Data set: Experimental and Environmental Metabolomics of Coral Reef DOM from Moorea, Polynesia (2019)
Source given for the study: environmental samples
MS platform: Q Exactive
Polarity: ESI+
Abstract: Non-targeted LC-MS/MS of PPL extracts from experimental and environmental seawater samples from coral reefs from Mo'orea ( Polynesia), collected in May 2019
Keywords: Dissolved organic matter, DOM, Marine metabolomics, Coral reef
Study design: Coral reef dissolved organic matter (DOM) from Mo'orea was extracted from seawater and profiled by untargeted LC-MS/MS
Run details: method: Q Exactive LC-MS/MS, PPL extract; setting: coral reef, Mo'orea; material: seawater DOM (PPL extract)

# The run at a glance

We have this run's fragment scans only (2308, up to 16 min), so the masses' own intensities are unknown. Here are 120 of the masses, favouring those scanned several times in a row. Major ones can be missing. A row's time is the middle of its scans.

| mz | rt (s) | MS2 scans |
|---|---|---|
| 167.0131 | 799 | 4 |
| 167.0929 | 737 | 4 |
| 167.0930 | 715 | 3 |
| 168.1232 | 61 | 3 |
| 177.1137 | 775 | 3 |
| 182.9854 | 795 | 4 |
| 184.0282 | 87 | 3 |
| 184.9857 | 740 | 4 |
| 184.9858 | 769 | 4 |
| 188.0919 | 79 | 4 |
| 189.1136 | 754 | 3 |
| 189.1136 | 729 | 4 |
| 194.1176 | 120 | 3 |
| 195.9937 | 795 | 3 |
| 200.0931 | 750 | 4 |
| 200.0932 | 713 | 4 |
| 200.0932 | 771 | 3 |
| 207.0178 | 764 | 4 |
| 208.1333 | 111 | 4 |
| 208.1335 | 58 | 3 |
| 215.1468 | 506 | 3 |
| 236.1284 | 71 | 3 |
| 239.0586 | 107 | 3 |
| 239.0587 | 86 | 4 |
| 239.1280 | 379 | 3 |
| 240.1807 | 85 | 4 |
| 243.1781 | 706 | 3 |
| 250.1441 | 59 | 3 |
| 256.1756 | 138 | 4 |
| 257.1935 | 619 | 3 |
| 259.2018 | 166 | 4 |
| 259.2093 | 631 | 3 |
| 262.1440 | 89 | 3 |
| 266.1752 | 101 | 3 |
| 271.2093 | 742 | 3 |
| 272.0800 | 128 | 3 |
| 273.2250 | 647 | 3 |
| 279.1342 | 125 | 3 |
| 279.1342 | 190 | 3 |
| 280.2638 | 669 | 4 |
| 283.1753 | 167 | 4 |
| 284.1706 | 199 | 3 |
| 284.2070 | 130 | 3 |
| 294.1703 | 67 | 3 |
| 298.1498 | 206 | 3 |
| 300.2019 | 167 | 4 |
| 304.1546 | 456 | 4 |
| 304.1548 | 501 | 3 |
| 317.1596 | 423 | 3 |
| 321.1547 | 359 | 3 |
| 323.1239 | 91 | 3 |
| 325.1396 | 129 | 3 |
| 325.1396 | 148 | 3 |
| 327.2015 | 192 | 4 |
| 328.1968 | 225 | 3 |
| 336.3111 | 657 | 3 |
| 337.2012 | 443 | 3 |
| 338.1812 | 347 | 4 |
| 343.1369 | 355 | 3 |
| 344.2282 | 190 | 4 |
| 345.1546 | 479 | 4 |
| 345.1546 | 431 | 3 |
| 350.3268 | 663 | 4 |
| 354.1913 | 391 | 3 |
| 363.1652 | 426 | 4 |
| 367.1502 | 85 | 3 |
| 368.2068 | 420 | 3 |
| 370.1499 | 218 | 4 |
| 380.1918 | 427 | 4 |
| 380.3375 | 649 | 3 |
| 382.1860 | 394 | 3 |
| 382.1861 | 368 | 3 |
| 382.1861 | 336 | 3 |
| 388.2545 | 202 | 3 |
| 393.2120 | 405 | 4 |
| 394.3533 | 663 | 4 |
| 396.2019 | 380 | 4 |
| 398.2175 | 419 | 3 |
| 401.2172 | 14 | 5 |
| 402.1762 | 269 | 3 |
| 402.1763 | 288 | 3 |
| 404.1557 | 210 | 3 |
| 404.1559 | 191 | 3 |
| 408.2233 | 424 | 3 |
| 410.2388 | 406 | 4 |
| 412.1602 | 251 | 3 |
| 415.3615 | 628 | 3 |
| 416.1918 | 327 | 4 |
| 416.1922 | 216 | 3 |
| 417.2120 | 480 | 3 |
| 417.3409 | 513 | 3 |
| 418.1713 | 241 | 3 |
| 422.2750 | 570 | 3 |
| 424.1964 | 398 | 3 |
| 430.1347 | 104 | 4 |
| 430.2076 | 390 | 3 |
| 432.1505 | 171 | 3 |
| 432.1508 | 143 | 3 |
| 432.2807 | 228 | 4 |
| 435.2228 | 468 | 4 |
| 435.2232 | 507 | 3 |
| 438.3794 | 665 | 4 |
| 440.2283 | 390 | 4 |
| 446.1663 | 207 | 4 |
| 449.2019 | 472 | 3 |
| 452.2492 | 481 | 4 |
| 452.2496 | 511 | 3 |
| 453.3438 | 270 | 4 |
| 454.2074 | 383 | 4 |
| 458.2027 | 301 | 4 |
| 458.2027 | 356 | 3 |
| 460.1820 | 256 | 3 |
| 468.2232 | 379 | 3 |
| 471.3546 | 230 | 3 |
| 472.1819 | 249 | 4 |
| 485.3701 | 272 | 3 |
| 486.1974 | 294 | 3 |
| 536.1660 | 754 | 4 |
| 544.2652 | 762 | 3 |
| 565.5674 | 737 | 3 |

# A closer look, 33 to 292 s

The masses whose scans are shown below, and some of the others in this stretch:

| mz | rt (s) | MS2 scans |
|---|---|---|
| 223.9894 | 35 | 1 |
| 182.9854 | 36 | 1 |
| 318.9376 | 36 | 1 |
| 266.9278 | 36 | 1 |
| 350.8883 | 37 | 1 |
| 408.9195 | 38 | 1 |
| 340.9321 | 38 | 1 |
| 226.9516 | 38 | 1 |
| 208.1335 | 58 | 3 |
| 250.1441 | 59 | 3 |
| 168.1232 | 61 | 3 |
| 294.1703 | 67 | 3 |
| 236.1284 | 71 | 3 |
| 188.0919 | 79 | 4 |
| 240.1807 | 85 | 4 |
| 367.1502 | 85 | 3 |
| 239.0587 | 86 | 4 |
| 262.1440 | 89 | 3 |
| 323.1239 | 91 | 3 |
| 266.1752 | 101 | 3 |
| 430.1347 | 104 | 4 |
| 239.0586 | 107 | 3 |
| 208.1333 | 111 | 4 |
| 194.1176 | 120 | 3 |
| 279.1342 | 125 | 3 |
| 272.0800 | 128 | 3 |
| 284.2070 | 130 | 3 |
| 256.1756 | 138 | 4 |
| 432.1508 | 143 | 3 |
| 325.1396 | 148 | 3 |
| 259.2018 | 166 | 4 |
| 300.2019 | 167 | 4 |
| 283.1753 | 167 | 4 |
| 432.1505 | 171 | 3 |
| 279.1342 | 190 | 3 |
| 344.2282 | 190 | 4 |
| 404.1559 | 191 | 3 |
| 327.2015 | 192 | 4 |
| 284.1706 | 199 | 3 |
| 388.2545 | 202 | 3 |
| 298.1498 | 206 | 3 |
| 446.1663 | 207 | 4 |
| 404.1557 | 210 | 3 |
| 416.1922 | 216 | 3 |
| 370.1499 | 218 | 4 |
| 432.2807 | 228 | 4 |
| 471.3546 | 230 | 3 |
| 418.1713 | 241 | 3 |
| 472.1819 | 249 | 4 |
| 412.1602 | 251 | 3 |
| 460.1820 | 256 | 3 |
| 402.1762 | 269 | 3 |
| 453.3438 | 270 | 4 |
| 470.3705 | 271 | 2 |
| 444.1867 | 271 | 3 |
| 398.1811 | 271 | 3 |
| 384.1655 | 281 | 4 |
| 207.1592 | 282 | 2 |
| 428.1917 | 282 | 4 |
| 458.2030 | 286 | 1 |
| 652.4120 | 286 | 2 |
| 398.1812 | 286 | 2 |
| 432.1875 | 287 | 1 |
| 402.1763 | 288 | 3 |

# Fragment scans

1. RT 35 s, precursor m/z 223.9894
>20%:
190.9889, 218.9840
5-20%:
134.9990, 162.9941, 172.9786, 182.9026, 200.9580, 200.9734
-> Reads as inorganic or metal-containing ion.

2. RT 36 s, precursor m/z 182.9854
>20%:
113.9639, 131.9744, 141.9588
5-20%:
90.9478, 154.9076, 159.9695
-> Reads as inorganic or metal-containing ion.

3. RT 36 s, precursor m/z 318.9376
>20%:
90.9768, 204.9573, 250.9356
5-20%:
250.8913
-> Reads as inorganic or metal-containing ion.

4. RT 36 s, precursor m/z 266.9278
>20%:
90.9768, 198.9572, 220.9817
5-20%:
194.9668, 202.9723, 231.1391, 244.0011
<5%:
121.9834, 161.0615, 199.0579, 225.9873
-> Reads as inorganic or metal-containing ion.

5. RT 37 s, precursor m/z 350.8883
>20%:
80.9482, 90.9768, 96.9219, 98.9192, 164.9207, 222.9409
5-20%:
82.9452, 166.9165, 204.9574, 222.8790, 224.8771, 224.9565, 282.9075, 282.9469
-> Reads as inorganic or metal-containing ion.

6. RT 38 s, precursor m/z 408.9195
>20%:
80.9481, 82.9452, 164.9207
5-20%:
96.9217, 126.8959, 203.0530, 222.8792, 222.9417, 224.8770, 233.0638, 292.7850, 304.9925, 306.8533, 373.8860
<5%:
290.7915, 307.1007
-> Reads as inorganic or metal-containing ion.

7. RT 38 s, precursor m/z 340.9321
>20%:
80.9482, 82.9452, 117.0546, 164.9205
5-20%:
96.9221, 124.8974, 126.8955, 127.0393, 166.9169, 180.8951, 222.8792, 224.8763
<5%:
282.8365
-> Reads as inorganic or metal-containing ion.

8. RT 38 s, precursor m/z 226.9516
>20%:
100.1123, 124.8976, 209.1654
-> Reads as salt cluster ion. This scan alone may not settle the call.

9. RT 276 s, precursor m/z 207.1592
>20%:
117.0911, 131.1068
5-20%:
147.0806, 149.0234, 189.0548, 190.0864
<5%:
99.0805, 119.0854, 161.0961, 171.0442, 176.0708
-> Fragments: 131.1068 C7H15O2+, 119.0854 C9H11+, 117.0911 C6H13O2+, 99.0805 C6H11O+. C10H23O4+; most likely C10H22O4 as [M+H]+. No structure assigned. Likely class: Organooxygen compounds.

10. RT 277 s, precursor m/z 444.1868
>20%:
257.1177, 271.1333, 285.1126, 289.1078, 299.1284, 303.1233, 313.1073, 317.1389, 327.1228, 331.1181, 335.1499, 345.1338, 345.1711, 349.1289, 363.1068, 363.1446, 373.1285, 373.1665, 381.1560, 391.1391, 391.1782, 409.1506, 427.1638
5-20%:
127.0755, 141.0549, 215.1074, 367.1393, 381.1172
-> Assigned ions: 409.1506 C20H25O9+, 391.1391 C20H23O8+, 373.1285 C20H21O7+, 363.1446 C19H23O7+, 345.1338 C19H21O6+, 299.1284 C18H19O4+. C20H30NO10+; most likely C20H26O10 as [M+NH4]+. No structure assigned.

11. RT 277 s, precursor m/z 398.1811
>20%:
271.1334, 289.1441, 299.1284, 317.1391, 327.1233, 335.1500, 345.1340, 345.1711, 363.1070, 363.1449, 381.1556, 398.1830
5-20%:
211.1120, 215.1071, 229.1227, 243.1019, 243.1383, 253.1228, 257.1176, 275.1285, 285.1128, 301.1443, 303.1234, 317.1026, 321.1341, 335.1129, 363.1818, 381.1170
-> Peaks explained: 381.1556 C19H25O8+, 363.1449 C19H23O7+. C19H28NO8+; most likely C19H24O8 as [M+NH4]+. No structure assigned.

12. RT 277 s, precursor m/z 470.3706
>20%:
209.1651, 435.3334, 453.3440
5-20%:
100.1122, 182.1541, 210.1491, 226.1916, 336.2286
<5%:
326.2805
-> Precursor loses NH3 to 453.3440, H2O + NH3 to 435.3334. Peaks explained: 453.3440 C24H45N4O4+, 435.3334 C24H43N4O3+, 209.1651 C12H21N2O+. [M+NH4]+ of C24H44N4O4; best candidate, uncertain: O=C1CCCCC(=O)NCCCCCCNC(=O)CCCCC(=O)NCCCCCCN1. Likely class: Lactams.
Structure candidates for C24H44N4O4 [M+NH4]+, most likely first:
- O=C1CCCCC(=O)NCCCCCCNC(=O)CCCCC(=O)NCCCCCCN1 (0.68)
- other (0.32)

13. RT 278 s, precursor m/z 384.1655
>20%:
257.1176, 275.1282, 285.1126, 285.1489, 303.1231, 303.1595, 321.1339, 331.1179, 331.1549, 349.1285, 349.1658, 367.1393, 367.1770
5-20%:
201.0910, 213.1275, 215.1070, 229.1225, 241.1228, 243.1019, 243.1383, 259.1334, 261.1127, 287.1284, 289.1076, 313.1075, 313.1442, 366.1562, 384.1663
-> Fragment formulas: 367.1393 C18H23O8+, 349.1285 C18H21O7+. Ion formula C18H26NO8+; adduct and structure open.

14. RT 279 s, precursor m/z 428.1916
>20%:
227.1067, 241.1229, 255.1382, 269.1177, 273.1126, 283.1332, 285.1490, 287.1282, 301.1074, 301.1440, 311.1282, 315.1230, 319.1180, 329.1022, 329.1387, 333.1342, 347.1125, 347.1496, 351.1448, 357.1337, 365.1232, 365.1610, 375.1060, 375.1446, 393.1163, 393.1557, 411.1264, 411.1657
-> Assigned ions: 393.1557 C20H25O8+, 375.1446 C20H23O7+, 347.1496 C19H23O6+. C20H30NO9+; most likely C20H26O9 as [M+NH4]+. No structure assigned.

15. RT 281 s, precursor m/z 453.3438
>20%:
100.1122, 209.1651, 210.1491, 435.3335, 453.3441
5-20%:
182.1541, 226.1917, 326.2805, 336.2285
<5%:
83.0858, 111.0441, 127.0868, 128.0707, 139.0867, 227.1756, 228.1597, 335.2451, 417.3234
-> Elutes with scan 12, and together they fit one molecule, C24H44N4O4, as [M+NH4]+ there and [M+H]+ here. So this ion is probably C24H45N4O4+.

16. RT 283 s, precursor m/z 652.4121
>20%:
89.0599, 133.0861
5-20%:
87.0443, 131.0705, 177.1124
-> Peaks explained: 177.1124 C8H17O4+, 133.0861 C6H13O3+, 89.0599 C4H9O2+, 87.0443 C4H7O2+. [M+NH4]+ of C28H58O15. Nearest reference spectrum HO-PEG14-OH, OCCOCCOCCOCCOCCOCCOCCOCCOCCOCCOCCOCCOCCOCCO; the fit is partial, so an isomer is as likely.

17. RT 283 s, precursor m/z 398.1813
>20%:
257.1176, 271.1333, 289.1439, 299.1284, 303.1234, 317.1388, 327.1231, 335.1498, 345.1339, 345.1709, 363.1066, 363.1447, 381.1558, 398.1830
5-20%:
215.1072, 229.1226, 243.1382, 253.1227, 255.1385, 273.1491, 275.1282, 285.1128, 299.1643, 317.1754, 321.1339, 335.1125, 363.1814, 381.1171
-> Assigned product ions: 381.1558 C19H25O8+, 363.1447 C19H23O7+, 345.1339 C19H21O6+. C19H28NO8+; most likely C19H24O8 as [M+NH4]+. No structure assigned.

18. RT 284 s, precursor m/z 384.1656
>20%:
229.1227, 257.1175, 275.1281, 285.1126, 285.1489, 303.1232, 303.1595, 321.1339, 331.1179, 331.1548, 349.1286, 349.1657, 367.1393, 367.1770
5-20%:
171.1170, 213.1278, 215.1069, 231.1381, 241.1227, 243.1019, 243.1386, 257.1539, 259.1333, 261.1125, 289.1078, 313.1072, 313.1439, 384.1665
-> Fragments: 367.1393 C18H23O8+, 349.1286 C18H21O7+, 331.1179 C18H19O6+, 303.1232 C17H19O5+. Ion formula C18H26NO8+; adduct and structure open.

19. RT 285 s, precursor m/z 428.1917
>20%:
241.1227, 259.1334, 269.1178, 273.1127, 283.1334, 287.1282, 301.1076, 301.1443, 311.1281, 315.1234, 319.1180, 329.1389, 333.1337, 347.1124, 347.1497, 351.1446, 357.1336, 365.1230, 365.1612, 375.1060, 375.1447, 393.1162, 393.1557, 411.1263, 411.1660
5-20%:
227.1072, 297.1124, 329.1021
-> Fragment formulas: 393.1557 C20H25O8+, 375.1447 C20H23O7+, 347.1497 C19H23O6+. C20H30NO9+; most likely C20H26O9 as [M+NH4]+. No structure assigned.

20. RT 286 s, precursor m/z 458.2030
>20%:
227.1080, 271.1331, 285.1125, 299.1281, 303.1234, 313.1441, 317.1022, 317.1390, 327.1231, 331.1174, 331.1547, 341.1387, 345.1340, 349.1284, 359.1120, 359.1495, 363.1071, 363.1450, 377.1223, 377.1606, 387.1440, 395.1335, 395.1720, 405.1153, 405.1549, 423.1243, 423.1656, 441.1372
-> Assigned product ions: 423.1656 C21H27O9+, 405.1549 C21H25O8+, 359.1495 C20H23O6+. C21H32NO10+; most likely C21H28O10 as [M+NH4]+. No structure assigned.

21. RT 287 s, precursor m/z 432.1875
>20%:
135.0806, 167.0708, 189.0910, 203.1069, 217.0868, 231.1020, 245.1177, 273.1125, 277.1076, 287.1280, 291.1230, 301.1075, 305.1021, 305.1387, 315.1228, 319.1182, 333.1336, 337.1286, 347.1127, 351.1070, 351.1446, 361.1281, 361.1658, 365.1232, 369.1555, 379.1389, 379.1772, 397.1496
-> Peaks explained: 397.1496 C19H25O9+, 379.1389 C19H23O8+, 351.1446 C18H23O7+. C19H30NO10+; most likely C19H26O10 as [M+NH4]+. No structure assigned.

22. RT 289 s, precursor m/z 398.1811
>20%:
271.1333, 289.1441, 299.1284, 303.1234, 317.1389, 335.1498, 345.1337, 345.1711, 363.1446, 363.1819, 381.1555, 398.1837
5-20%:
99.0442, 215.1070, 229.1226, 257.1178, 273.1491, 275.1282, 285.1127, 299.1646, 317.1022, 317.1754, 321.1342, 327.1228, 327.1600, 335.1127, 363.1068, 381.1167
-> Assigned ions: 381.1555 C19H25O8+, 363.1446 C19H23O7+. C19H28NO8+; most likely C19H24O8 as [M+NH4]+. No structure assigned.

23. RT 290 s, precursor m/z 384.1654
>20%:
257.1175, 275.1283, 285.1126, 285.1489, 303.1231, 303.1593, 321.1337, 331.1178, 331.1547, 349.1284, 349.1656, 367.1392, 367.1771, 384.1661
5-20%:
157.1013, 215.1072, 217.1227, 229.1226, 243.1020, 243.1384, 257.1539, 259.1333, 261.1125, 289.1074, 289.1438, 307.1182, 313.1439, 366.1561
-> Fragment formulas: 367.1392 C18H23O8+, 349.1284 C18H21O7+, 331.1178 C18H19O6+, 321.1337 C17H21O6+, 303.1231 C17H19O5+, 257.1175 C16H17O3+. Ion formula C18H26NO8+; adduct and structure open.

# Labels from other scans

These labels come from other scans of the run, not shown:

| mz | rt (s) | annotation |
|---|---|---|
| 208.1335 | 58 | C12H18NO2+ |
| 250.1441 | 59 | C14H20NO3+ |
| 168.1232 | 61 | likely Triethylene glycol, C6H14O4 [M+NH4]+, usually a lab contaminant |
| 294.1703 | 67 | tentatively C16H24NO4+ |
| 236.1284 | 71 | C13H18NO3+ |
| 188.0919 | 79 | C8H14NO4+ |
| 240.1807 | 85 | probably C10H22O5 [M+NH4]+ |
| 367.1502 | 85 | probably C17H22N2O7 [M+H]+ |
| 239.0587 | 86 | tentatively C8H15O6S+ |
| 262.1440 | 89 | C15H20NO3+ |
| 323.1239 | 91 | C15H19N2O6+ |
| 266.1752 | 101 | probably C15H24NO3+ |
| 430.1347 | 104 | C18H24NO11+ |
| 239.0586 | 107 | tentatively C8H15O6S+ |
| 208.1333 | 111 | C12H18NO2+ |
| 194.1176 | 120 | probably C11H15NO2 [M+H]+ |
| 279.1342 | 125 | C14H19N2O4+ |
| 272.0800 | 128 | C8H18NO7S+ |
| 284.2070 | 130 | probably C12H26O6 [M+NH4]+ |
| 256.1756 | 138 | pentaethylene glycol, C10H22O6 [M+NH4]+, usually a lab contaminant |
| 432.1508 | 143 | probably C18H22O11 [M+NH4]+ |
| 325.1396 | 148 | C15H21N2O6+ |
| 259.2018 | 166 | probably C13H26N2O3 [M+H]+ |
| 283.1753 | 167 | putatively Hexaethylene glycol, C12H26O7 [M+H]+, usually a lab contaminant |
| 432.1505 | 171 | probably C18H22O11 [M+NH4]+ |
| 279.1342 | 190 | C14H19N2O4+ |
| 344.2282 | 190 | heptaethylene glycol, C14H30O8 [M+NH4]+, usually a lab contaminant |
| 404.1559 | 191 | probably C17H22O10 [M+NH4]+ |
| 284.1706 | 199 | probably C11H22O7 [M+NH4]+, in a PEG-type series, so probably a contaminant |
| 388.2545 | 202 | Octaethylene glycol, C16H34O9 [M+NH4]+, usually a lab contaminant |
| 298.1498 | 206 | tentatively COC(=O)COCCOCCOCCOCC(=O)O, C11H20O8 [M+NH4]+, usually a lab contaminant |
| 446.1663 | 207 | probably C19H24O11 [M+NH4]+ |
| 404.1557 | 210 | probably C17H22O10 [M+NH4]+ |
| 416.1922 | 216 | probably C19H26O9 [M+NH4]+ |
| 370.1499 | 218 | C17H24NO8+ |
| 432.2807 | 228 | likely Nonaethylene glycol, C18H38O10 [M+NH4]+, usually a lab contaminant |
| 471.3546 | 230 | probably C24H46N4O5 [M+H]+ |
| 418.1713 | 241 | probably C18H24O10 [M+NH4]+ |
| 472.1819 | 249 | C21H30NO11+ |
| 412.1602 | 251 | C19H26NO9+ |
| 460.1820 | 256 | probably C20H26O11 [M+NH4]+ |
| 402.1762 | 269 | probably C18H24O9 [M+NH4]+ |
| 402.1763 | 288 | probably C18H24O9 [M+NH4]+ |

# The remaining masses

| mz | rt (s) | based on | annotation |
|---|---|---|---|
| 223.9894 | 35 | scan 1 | probably an inorganic or metal-containing ion |
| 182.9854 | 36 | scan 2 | probably an inorganic or metal-containing ion |
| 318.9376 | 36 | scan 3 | probably an inorganic or metal-containing ion |
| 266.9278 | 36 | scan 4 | probably an inorganic or metal-containing ion |
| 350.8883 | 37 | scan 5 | probably an inorganic or metal-containing ion |
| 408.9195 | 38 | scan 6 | probably an inorganic or metal-containing ion |
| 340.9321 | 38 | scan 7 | probably an inorganic or metal-containing ion |
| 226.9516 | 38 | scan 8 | probably a salt cluster ion |
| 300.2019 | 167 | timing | probably [M+NH4]+ of the molecule that gives 283.1753 (putatively Hexaethylene glycol), usually a lab contaminant |
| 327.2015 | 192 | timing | probably [M+H]+ of the molecule that gives 344.2282 (heptaethylene glycol), usually a lab contaminant |
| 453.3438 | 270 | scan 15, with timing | probably [M+H]+ of the molecule that gives 470.3705 (tentatively O=C1CCCCC(=O)NCCCCCCNC(=O)CCCCC(=O)NCCCCCCN1), usually a lab contaminant |
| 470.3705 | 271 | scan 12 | tentatively O=C1CCCCC(=O)NCCCCCCNC(=O)CCCCC(=O)NCCCCCCN1, C24H44N4O4 [M+NH4]+, usually a lab contaminant |
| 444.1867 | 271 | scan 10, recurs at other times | probably C20H26O10 [M+NH4]+ (perhaps background, or a peak's tail) |
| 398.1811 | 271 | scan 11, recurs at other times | probably C19H24O8 [M+NH4]+ (perhaps background, or a peak's tail) |
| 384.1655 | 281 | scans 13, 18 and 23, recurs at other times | C18H26NO8+ (perhaps background, or a peak's tail) |
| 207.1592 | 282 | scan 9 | probably C10H22O4 [M+H]+ |
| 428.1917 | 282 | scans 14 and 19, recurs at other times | probably C20H26O9 [M+NH4]+ (perhaps background, or a peak's tail) |
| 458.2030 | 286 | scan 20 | probably C21H28O10 [M+NH4]+ |
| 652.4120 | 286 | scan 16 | tentatively HO-PEG14-OH or an isomer, C28H58O15 [M+NH4]+, usually a lab contaminant |
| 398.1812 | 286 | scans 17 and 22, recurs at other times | probably C19H24O8 [M+NH4]+ (perhaps background, or a peak's tail) |
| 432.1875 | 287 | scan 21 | probably C19H26O10 [M+NH4]+ |

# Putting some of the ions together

- At 167 s, 2 masses probably come from one molecule, putatively Hexaethylene glycol (C12H26O7), usually a lab contaminant: 283.1753 [M+H]+ and 300.2019 [M+NH4]+.
- At 190 s, 2 masses probably come from one molecule, heptaethylene glycol (C14H30O8), usually a lab contaminant: 344.2282 [M+NH4]+ and 327.2015 [M+H]+.
- At 271 s, 2 masses probably come from one molecule, tentatively O=C1CCCCC(=O)NCCCCCCNC(=O)CCCCC(=O)NCCCCCCN1 (C24H44N4O4), usually a lab contaminant: 470.3705 [M+NH4]+ and 453.3438 [M+H]+.